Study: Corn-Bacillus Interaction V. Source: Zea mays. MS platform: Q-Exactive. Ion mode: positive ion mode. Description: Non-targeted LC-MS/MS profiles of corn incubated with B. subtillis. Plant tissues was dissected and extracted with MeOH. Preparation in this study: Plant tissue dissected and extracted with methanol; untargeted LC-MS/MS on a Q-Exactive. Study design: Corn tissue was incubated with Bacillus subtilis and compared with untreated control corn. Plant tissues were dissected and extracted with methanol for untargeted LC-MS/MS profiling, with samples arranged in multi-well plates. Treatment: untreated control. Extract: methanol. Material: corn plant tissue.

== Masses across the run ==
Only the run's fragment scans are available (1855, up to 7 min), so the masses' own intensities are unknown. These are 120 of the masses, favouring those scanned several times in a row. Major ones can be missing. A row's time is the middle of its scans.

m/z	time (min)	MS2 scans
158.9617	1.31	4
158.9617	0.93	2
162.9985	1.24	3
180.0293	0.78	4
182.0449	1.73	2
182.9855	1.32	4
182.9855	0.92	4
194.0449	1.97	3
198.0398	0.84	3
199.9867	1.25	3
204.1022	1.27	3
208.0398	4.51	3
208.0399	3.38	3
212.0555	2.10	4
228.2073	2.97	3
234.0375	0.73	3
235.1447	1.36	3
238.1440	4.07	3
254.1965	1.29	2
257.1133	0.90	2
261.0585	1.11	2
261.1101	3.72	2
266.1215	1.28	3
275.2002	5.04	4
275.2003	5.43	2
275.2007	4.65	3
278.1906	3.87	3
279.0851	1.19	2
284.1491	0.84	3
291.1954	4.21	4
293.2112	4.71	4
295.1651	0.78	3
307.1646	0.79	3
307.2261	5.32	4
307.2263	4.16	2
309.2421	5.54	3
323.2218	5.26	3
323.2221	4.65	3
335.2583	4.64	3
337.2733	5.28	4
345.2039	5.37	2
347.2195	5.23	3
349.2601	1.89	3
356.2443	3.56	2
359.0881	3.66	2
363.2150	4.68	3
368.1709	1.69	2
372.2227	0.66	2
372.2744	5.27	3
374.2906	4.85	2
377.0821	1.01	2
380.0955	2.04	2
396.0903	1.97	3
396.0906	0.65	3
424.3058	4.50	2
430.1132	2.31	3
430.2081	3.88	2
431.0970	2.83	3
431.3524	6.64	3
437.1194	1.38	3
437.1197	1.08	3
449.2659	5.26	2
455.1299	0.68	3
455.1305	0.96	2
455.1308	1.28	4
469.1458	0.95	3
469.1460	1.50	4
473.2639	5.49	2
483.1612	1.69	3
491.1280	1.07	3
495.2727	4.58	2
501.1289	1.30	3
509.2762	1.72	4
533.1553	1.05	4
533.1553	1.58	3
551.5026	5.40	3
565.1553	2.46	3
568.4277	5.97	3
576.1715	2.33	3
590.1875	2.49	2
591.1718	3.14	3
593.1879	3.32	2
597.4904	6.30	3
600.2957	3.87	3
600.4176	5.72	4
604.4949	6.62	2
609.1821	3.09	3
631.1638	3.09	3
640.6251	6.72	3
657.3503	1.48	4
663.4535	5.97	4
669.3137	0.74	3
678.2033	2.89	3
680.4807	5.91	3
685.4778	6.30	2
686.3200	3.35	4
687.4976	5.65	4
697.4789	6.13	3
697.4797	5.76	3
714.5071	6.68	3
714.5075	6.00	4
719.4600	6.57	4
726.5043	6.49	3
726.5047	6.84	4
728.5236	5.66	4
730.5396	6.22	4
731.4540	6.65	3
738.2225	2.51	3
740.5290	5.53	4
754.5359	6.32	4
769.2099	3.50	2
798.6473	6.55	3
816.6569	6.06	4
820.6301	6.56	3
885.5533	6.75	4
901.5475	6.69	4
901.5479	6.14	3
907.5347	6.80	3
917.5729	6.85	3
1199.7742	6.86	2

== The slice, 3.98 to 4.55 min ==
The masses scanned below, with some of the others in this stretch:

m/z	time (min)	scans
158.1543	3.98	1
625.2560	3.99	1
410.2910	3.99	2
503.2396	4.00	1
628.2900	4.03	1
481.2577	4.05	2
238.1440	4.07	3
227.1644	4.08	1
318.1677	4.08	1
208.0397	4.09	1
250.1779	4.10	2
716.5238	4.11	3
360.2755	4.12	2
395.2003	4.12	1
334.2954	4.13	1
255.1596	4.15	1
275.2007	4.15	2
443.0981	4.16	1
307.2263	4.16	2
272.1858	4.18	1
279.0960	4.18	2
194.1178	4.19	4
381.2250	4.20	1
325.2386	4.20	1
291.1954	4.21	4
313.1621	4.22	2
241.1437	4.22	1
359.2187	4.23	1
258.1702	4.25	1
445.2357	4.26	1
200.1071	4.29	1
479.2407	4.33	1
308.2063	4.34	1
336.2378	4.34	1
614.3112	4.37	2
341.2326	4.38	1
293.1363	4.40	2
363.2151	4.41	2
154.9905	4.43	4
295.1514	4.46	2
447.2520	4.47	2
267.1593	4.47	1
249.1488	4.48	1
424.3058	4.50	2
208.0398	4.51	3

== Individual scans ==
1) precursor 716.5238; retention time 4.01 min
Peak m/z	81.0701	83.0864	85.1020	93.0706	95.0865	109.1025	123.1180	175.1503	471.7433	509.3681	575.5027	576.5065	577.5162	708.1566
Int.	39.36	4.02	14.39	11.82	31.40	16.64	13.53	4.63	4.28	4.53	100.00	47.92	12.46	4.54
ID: phosphatidylethanolamine; PE 34:2; C39H74NO8P; [M+H]+.
Assigned peaks: m/z 81.0701 C6H9+; m/z 83.0864 C6H11+; m/z 85.1020 C6H13+; m/z 93.0706 C7H9+; m/z 95.0865 C7H11+; m/z 575.5027 C37H67O4+

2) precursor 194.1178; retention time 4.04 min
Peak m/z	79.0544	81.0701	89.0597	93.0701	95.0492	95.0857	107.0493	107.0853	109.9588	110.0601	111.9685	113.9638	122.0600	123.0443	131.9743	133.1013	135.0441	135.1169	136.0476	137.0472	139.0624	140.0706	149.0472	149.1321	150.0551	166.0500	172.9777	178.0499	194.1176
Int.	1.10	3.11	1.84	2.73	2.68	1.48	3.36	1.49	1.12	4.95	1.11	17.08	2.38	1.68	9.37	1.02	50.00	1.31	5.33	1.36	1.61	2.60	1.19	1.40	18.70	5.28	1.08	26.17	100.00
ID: C11H16NO2+; most likely C11H15NO2 as [M+H]+. No structure assigned. (p = 0.73).
Assigned peaks: m/z 81.0701 C6H9+; m/z 93.0701 C7H9+; m/z 95.0492 C6H7O+; m/z 107.0493 C7H7O+; m/z 110.0601 C6H8NO+; m/z 122.0600 C7H8NO+; m/z 135.0441 C8H7O2+; m/z 140.0706 C7H10NO2+; m/z 150.0551 C8H8NO2+; m/z 194.1176 C11H16NO2+ precursor

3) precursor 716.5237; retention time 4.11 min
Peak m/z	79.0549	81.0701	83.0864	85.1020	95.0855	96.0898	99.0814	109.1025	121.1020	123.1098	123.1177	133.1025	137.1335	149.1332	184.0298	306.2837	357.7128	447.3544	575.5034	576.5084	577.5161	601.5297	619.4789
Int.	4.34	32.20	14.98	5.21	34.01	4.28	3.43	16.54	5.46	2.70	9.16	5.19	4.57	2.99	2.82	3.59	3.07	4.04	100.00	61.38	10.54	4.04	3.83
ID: Lipid: PE 34:2 (C39H74NO8P, [M+H]+).
Assigned peaks: m/z 79.0549 C6H7+; m/z 81.0701 C6H9+; m/z 83.0864 C6H11+; m/z 85.1020 C6H13+; m/z 95.0855 C7H11+; m/z 121.1020 C9H13+; m/z 123.1177 C9H15+; m/z 137.1335 C10H17+; m/z 575.5034 C37H67O4+; m/z 601.5297 C36H74O4P+

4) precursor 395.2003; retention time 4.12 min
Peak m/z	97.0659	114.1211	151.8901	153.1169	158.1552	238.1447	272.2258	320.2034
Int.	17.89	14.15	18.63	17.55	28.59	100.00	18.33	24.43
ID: Candidate ion formulas, none certain: C20H31N2O4S+ 0.17. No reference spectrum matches.

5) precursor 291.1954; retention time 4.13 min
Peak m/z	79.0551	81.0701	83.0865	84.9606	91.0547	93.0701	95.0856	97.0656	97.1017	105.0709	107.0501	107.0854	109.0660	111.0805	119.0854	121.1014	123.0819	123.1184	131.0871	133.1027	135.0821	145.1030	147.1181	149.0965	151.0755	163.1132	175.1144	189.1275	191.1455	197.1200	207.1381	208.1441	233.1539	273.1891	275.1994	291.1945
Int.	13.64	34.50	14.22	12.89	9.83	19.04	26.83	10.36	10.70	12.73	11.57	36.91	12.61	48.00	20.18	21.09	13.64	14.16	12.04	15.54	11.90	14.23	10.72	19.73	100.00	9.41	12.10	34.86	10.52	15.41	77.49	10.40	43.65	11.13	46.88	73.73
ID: Composition C18H27O3+; not identified further. (p = 0.99).
Assigned peaks: m/z 79.0551 C6H7+; m/z 81.0701 C6H9+; m/z 83.0865 C6H11+; m/z 91.0547 C7H7+; m/z 93.0701 C7H9+; m/z 95.0856 C7H11+; m/z 97.0656 C6H9O+; m/z 97.1017 C7H13+; m/z 105.0709 C8H9+; m/z 107.0501 C7H7O+; m/z 107.0854 C8H11+; m/z 111.0805 C7H11O+; m/z 119.0854 C9H11+; m/z 121.1014 C9H13+; m/z 149.0965 C10H13O+; m/z 151.0755 C9H11O2+; m/z 189.1275 C13H17O+; m/z 207.1381 C13H19O2+; m/z 233.1539 C15H21O2+; m/z 291.1945 C18H27O3+ precursor

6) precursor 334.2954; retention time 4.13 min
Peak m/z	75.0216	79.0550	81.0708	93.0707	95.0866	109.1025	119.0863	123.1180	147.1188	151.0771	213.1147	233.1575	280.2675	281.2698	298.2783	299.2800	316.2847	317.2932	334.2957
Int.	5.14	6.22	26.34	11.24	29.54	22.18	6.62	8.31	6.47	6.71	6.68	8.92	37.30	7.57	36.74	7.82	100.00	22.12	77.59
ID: Composition C18H40NO4+; not identified further. Another ion of the same compound would help confirm this. (p = 0.92).
Assigned peaks: m/z 79.0550 C6H7+; m/z 81.0708 C6H9+; m/z 93.0707 C7H9+; m/z 95.0866 C7H11+; m/z 119.0863 C9H11+; m/z 316.2847 C18H38NO3+; m/z 334.2957 C18H40NO4+ precursor

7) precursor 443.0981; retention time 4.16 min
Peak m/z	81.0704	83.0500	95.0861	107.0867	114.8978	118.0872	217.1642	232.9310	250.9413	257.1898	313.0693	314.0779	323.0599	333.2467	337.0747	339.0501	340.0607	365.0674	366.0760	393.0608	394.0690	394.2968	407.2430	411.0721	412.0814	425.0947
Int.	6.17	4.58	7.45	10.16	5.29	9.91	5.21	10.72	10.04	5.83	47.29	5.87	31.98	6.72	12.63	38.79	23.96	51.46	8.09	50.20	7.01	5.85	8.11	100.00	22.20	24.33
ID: C22H19O10+; most likely C22H18O10 as [M+H]+. No structure assigned. (p = 0.89).
Assigned peaks: m/z 81.0704 C6H9+; m/z 83.0500 C5H7O+; m/z 95.0861 C7H11+; m/z 339.0501 C18H11O7+; m/z 365.0674 C20H13O7+; m/z 393.0608 C21H13O8+; m/z 411.0721 C21H15O9+

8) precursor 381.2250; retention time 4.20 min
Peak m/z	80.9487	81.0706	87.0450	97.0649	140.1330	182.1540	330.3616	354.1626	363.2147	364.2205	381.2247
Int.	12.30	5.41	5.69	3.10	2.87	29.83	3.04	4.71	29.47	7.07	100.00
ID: Tentative composition C19H34NaO6+. Another ion of the same compound would help confirm this.

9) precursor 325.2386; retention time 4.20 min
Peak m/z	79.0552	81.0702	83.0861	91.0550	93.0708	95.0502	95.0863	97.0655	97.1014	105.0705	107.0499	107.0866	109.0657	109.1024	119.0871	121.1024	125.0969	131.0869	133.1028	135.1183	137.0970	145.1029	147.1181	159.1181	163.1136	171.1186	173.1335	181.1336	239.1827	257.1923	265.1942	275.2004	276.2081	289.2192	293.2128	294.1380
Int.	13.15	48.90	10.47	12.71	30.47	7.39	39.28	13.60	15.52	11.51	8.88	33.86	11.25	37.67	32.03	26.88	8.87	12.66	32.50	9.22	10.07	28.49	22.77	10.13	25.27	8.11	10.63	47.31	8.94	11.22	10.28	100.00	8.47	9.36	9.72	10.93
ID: Tentative composition C19H33O4+. A better scan would help confirm this.

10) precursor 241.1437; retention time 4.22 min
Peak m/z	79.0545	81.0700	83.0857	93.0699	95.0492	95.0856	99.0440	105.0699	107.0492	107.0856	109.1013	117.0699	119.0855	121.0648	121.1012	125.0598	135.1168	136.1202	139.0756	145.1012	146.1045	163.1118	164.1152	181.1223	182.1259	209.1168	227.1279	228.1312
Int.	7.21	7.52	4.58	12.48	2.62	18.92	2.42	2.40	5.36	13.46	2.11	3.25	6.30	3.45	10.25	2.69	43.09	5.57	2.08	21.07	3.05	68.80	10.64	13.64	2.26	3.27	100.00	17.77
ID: C13H21O4+; most likely C13H20O4 as [M+H]+. No structure assigned. (p = 0.99).
Assigned peaks: m/z 79.0545 C6H7+; m/z 81.0700 C6H9+; m/z 83.0857 C6H11+; m/z 93.0699 C7H9+; m/z 95.0856 C7H11+; m/z 107.0492 C7H7O+; m/z 107.0856 C8H11+; m/z 119.0855 C9H11+; m/z 121.1012 C9H13+; m/z 135.1168 C10H15+; m/z 145.1012 C11H13+; m/z 163.1118 C11H15O+; m/z 181.1223 C11H17O2+; m/z 227.1279 C12H19O4+

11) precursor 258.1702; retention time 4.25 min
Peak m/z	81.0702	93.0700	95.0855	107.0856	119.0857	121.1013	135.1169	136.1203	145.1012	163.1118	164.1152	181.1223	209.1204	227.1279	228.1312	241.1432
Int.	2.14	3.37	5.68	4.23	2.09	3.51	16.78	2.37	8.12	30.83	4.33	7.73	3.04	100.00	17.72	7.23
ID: Elutes with scan 10, and together they fit one molecule, C13H20O4, as [M+H]+ there and [M+NH4]+ here. So this ion is probably C13H24NO4+.
Assigned peaks: m/z 95.0855 C7H11+; m/z 107.0856 C8H11+; m/z 135.1169 C10H15+; m/z 145.1012 C11H13+; m/z 163.1118 C11H15O+; m/z 181.1223 C11H17O2+; m/z 227.1279 C12H19O4+; m/z 241.1432 C13H21O4+

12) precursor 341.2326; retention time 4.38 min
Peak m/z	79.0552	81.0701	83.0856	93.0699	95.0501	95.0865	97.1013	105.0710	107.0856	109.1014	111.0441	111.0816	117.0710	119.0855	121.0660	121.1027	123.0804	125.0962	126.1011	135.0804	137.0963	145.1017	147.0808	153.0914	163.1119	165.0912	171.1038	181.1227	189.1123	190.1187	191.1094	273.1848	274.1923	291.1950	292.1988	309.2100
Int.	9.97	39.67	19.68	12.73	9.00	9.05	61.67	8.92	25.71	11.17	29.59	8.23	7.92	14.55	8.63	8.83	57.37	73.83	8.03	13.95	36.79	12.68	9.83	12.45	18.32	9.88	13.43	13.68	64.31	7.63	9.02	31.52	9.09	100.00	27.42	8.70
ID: Composition C19H33O5+; not identified further. (p = 0.99).
Assigned peaks: m/z 79.0552 C6H7+; m/z 81.0701 C6H9+; m/z 83.0856 C6H11+; m/z 93.0699 C7H9+; m/z 95.0501 C6H7O+; m/z 95.0865 C7H11+; m/z 97.1013 C7H13+; m/z 107.0856 C8H11+; m/z 109.1014 C8H13+; m/z 111.0441 C6H7O2+; m/z 119.0855 C9H11+; m/z 123.0804 C8H11O+; m/z 125.0962 C8H13O+; m/z 135.0804 C9H11O+; m/z 137.0963 C9H13O+; m/z 145.1017 C11H13+; m/z 147.0808 C10H11O+; m/z 153.0914 C9H13O2+; m/z 163.1119 C11H15O+; m/z 165.0912 C10H13O2+; m/z 181.1227 C11H17O2+; m/z 189.1123 C9H17O4+; m/z 273.1848 C18H25O2+; m/z 291.1950 C18H27O3+

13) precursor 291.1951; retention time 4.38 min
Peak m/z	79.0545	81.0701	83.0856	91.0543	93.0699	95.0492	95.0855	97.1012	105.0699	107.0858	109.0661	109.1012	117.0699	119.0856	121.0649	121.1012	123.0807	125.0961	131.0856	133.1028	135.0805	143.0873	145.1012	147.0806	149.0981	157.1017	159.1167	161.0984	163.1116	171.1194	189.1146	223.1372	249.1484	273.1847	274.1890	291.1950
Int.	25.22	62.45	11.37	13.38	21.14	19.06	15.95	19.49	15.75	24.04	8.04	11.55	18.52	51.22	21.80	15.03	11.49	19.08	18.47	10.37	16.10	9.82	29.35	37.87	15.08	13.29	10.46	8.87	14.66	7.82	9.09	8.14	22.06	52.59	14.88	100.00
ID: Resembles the [M+H-2H2O]+ spectrum of FA 18:2;O3 (m/z 293.2111); the precursor differs by -H2. That gives C18H27O3+. The formula is firmer than the structure.
Assigned peaks: m/z 79.0545 C6H7+; m/z 81.0701 C6H9+; m/z 83.0856 C6H11+; m/z 91.0543 C7H7+; m/z 93.0699 C7H9+; m/z 95.0492 C6H7O+; m/z 95.0855 C7H11+; m/z 97.1012 C7H13+; m/z 105.0699 C8H9+; m/z 107.0858 C8H11+; m/z 109.1012 C8H13+; m/z 117.0699 C9H9+; m/z 119.0856 C9H11+; m/z 121.0649 C8H9O+; m/z 121.1012 C9H13+; m/z 123.0807 C8H11O+; m/z 125.0961 C8H13O+; m/z 131.0856 C10H11+; m/z 135.0805 C9H11O+; m/z 145.1012 C11H13+; m/z 147.0806 C10H11O+; m/z 157.1017 C12H13+; m/z 159.1167 C12H15+; m/z 163.1116 C11H15O+; m/z 273.1847 C18H25O2+; m/z 291.1950 C18H27O3+ precursor

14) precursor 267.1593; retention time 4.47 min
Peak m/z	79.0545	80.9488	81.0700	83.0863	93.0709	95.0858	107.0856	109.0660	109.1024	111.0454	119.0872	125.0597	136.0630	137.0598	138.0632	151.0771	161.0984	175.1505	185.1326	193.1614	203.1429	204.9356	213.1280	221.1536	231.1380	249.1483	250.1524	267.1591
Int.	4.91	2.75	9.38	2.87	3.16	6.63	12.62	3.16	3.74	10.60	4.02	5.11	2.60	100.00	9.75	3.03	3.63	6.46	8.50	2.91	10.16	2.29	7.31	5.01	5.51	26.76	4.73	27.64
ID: Composition C15H23O4+; not identified further. (p = 1.00).
Assigned peaks: m/z 79.0545 C6H7+; m/z 81.0700 C6H9+; m/z 95.0858 C7H11+; m/z 107.0856 C8H11+; m/z 125.0597 C7H9O2+; m/z 137.0598 C8H9O2+; m/z 185.1326 C14H17+; m/z 203.1429 C14H19O+; m/z 213.1280 C15H17O+; m/z 221.1536 C14H21O2+; m/z 231.1380 C15H19O2+; m/z 249.1483 C15H21O3+; m/z 267.1591 C15H23O4+ precursor

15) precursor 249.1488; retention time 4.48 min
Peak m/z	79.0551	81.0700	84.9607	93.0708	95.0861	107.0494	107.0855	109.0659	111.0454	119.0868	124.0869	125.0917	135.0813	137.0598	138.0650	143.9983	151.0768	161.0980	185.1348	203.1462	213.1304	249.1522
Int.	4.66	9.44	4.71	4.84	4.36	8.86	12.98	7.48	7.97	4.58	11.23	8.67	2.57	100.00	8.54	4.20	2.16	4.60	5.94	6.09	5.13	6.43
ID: Composition C15H21O3+; not identified further. Possibly formed in the source. (p = 0.92).
Assigned peaks: m/z 79.0551 C6H7+; m/z 81.0700 C6H9+; m/z 93.0708 C7H9+; m/z 95.0861 C7H11+; m/z 107.0494 C7H7O+; m/z 107.0855 C8H11+; m/z 137.0598 C8H9O2+

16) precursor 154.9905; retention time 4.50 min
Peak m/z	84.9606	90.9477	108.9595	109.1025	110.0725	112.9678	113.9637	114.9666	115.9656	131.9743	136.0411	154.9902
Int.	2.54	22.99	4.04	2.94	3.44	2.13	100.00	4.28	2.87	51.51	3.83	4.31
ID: Likely inorganic or metal-containing ion. (p = 0.80)

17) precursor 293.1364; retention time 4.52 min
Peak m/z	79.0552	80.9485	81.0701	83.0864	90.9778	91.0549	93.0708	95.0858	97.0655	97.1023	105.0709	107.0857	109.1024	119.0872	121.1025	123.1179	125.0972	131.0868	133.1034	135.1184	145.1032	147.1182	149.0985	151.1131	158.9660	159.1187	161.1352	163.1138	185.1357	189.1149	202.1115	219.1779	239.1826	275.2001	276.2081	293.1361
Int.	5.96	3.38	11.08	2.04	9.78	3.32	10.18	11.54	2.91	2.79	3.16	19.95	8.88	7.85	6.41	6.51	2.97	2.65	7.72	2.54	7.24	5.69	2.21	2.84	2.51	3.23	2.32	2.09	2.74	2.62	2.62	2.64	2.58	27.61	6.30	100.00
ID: Fragments with one fitting formula: 107.0857 C8H11+, 97.0655 C6H9O+, 95.0858 C7H11+, 91.0549 C7H7+, 81.0701 C6H9+. No formula scored well. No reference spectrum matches.

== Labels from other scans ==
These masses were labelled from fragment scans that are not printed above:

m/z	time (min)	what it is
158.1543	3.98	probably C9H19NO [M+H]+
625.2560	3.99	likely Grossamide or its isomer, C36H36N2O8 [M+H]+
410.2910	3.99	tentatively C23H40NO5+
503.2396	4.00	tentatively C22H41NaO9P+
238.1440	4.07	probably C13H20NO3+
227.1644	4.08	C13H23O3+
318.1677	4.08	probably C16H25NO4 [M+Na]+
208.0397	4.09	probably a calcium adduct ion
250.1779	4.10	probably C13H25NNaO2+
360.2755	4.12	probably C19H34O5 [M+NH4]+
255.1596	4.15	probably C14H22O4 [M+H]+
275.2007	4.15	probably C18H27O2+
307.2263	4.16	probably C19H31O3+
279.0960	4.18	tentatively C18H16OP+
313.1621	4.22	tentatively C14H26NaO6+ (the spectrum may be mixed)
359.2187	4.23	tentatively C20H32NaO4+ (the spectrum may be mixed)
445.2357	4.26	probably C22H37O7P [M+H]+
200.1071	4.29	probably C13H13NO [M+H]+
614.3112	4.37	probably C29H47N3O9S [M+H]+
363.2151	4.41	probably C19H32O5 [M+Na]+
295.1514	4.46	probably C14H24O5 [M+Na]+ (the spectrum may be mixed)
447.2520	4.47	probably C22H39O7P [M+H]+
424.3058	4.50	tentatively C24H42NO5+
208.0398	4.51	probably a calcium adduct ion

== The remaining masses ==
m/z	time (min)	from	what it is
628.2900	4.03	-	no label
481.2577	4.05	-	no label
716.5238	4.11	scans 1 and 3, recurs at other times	PE 34:2, C39H74NO8P [M+H]+ (perhaps background, or a peak's tail)
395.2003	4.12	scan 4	no label
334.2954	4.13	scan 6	probably C18H40NO4+
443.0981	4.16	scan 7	probably C22H18O10 [M+H]+
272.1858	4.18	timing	probably [M+NH4]+ of the molecule that gives 255.1596 (C14H22O4)
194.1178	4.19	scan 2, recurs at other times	probably C11H15NO2 [M+H]+ (perhaps background, or a peak's tail)
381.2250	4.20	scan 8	tentatively C19H34NaO6+
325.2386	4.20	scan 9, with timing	probably [M+H-H2O]+ of the molecule that gives 360.2755 (C19H34O5)
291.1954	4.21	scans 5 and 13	C18H27O3+
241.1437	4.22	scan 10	probably C13H20O4 [M+H]+
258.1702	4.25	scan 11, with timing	probably [M+NH4]+ of the molecule that gives 241.1437 (C13H20O4)
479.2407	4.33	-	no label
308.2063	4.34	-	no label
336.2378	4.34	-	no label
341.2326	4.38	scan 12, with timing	probably [M+H]+ of the molecule that gives 363.2151 (C19H32O5)
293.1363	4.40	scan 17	no label
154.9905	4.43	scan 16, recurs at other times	probably an inorganic or metal-containing ion (perhaps background, or a peak's tail)
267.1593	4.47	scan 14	C15H23O4+
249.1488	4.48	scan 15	probably C15H21O3+

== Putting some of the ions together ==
- At 4.12 min, 2 masses probably come from one molecule, C19H34O5: 360.2755 [M+NH4]+ and 325.2386 [M+H-H2O]+.
- At 4.15 min, 2 masses probably come from one molecule, C14H22O4: 255.1596 [M+H]+ and 272.1858 [M+NH4]+.
- At 4.22 min, 2 masses probably come from one molecule, C13H20O4: 241.1437 [M+H]+ and 258.1702 [M+NH4]+.
- At 4.41 min, 2 masses probably come from one molecule, C19H32O5: 363.2151 [M+Na]+ and 341.2326 [M+H]+.